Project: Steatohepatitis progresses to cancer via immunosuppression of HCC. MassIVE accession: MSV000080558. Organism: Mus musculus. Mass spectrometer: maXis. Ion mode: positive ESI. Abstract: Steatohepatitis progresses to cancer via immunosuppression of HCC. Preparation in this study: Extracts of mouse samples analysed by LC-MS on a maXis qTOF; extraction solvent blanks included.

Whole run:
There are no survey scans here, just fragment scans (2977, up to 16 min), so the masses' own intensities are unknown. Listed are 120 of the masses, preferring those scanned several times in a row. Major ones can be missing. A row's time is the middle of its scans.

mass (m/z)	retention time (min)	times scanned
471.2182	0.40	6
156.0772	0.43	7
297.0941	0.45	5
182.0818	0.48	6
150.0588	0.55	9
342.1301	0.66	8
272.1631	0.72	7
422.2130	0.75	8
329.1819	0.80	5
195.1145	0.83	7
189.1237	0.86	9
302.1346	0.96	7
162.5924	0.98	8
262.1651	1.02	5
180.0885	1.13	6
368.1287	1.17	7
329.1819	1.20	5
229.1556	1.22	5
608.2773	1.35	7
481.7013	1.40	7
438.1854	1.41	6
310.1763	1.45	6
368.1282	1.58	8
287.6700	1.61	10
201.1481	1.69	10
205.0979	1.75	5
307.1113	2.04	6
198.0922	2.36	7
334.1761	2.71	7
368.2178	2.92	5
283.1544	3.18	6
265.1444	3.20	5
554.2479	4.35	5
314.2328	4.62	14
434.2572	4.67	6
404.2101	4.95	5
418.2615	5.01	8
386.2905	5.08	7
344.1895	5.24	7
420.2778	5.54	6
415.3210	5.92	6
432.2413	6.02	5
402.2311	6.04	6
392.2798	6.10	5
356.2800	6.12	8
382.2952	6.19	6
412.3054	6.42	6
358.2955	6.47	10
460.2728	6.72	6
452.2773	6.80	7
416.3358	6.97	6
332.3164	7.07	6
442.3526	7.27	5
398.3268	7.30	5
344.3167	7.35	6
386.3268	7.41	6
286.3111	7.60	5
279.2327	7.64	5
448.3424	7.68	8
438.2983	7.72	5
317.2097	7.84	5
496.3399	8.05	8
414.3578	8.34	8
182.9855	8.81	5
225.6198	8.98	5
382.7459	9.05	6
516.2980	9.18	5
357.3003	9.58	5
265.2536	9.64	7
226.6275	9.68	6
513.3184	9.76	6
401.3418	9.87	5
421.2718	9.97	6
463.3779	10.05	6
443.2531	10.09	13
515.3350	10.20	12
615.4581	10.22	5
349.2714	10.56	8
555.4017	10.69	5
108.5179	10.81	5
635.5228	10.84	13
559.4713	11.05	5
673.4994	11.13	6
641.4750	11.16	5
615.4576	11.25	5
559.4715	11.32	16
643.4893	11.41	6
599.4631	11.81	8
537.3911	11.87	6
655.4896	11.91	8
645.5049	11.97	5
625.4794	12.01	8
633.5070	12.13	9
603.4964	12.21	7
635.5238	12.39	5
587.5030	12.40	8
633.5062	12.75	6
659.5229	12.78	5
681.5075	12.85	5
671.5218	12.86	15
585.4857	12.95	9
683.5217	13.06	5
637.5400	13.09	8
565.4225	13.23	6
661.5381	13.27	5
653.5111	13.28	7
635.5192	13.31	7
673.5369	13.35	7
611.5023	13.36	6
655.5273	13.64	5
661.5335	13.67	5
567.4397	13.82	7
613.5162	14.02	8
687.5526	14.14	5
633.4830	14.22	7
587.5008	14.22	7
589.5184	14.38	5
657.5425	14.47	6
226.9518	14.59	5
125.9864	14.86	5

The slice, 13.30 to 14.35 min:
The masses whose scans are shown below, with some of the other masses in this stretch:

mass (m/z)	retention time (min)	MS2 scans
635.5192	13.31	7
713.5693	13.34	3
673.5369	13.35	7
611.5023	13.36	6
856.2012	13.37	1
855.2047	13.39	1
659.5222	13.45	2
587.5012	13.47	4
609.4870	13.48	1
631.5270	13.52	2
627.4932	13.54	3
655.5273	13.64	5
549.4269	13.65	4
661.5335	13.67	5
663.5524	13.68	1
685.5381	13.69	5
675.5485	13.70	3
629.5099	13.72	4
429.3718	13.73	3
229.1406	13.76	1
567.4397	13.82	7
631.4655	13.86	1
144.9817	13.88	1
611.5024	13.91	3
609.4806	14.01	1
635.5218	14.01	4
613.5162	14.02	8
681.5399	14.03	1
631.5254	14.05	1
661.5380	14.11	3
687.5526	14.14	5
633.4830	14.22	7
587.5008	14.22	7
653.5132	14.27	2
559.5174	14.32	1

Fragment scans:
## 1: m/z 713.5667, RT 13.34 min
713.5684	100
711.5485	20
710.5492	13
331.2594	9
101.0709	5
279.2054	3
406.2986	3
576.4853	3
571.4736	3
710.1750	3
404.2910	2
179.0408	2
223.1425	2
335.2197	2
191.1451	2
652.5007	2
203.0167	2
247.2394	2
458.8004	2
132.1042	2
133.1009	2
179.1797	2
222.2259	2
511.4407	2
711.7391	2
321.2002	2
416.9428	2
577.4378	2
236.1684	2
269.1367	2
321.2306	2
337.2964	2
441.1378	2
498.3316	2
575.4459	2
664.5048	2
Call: Small ions: 133.1009 C10H13+, 101.0709 C4H9N2O+. No formula scored well. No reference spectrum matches.

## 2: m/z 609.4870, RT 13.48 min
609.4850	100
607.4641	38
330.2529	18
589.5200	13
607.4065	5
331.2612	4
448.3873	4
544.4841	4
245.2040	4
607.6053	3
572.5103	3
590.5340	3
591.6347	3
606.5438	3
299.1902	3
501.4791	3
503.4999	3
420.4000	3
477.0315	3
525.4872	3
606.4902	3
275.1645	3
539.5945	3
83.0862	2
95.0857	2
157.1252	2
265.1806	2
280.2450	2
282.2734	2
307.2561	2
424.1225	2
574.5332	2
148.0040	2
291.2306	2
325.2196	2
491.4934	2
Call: Best ion formula, uncertain: C38H66NaO4+. Another ion of the same compound would help confirm this.

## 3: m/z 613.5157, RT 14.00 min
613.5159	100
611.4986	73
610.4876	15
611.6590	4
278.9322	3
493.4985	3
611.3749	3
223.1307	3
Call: Best ion formula, uncertain: C40H69O4+. This scan alone may not settle the call.

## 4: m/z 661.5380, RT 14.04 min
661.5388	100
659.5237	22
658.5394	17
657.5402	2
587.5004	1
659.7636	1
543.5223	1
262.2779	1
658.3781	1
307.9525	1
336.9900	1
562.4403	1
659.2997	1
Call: Best ion formula, uncertain: C39H74NaO6+. Another ion of the same compound would help confirm this.

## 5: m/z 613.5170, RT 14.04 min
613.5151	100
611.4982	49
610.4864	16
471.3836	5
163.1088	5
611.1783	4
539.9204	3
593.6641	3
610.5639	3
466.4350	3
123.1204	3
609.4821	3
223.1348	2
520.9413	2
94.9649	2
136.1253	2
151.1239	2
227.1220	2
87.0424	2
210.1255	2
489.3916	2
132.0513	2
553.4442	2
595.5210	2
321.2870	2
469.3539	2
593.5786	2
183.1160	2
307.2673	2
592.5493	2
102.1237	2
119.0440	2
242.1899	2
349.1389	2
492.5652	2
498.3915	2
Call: Best ion formula, uncertain: C40H69O4+. This scan alone may not settle the call.

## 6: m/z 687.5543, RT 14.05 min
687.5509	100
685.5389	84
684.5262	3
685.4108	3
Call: Tentative formulas, best first: C38H75N2O8+ 0.13. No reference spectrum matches.

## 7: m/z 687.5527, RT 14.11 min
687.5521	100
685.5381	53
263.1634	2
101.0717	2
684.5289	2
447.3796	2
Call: Tentative formulas, best first: C38H75N2O8+ 0.16. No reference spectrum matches.

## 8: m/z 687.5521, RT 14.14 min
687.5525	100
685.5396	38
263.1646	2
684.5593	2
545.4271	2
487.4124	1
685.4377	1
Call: Tentative formulas, best first: C38H75N2O8+ 0.11. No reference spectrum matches.

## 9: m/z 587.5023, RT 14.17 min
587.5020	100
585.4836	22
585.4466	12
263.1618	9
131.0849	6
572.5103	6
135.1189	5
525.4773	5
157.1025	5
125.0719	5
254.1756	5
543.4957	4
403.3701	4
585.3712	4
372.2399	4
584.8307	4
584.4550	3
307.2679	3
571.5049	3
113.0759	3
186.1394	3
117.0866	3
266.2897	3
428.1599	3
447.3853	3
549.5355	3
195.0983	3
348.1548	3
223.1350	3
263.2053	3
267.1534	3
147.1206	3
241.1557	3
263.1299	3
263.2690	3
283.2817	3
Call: Best ion formula, uncertain: C38H67O4+. This scan alone may not settle the call.

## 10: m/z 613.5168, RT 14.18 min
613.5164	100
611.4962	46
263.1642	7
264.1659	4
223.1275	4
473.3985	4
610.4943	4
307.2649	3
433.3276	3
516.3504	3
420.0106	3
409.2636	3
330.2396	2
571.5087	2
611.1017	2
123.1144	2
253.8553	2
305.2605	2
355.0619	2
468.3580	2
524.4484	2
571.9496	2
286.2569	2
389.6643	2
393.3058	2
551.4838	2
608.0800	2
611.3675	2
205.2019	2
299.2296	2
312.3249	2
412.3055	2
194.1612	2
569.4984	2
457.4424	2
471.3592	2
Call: Best ion formula, uncertain: C40H69O4+. This scan alone may not settle the call.

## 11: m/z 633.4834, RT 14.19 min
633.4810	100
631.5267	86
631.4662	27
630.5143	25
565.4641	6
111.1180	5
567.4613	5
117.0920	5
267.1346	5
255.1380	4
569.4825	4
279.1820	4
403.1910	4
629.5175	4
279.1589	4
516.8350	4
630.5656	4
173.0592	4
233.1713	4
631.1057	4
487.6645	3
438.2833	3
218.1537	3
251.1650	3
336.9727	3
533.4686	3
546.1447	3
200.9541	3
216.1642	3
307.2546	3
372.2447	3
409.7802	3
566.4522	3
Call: Small ions: 117.0920 C6H13O2+, 111.1180 C8H15+. No formula scored well. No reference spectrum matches.

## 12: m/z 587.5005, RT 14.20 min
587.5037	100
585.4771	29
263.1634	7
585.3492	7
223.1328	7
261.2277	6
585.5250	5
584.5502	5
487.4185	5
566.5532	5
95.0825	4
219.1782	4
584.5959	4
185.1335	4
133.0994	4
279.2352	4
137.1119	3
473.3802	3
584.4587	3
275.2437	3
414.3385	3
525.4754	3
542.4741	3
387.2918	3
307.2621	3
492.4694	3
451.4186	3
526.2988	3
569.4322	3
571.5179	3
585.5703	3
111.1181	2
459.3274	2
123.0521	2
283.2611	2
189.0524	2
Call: Best ion formula, uncertain: C38H67O4+. This scan alone may not settle the call.

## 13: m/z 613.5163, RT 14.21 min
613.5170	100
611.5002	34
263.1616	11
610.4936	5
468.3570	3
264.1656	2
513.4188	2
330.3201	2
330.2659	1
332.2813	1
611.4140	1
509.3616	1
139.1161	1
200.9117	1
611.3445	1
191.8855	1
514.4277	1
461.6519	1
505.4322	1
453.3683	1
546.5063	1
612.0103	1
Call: Best ion formula, uncertain: C40H69O4+. This scan alone may not settle the call.

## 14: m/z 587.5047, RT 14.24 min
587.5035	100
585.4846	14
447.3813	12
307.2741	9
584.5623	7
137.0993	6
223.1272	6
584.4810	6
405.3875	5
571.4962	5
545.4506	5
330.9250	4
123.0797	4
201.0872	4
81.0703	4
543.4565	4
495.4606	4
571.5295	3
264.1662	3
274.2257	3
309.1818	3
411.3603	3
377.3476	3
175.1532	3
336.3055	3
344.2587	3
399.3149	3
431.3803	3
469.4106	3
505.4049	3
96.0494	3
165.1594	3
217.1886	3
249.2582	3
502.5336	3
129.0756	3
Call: Best ion formula, uncertain: C38H67O4+. This scan alone may not settle the call.

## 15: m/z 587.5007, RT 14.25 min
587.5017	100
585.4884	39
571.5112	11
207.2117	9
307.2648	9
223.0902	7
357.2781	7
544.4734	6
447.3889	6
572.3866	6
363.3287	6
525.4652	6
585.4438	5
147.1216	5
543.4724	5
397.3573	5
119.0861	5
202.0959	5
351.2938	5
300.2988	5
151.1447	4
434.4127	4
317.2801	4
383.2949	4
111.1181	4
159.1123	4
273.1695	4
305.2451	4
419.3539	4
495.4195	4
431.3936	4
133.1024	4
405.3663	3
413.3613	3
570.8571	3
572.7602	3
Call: Best ion formula, uncertain: C38H67O4+. This scan alone may not settle the call.

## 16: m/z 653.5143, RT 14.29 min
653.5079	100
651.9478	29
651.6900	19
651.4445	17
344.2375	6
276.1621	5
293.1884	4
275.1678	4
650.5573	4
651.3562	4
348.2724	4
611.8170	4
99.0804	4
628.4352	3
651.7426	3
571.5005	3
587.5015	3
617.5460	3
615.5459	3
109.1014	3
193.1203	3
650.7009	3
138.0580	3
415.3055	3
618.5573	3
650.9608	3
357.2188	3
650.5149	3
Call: Best ion formula, uncertain: C40H70NaO5+. Another ion of the same compound would help confirm this.

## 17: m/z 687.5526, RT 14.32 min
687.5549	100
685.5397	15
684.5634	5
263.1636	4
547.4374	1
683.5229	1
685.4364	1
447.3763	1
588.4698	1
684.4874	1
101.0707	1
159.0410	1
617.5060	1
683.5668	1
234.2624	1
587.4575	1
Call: Best ion formula, uncertain: C41H76NaO6+.

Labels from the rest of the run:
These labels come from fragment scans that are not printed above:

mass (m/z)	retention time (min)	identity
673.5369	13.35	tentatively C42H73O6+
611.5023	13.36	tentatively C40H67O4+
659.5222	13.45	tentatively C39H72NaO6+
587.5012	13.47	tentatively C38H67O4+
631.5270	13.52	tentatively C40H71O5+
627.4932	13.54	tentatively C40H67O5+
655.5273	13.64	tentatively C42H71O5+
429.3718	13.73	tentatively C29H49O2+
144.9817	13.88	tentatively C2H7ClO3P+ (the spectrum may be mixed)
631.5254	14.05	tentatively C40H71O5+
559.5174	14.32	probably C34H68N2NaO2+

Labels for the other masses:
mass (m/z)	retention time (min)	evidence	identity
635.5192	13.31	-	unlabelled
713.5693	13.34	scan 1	unlabelled
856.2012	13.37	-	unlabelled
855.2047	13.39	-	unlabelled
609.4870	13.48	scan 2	tentatively C38H66NaO4+
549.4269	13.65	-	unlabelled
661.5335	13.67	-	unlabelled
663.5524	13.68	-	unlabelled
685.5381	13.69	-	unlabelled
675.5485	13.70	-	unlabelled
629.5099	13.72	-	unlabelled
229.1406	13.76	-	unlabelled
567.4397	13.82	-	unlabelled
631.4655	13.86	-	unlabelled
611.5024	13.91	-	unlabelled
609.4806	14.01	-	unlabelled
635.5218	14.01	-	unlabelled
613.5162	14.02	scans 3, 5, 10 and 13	tentatively C40H69O4+
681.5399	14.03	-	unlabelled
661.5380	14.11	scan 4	tentatively C39H74NaO6+
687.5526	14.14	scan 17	tentatively C41H76NaO6+
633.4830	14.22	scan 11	unlabelled
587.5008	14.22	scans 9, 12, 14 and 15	tentatively C38H67O4+
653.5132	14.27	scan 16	tentatively C40H70NaO5+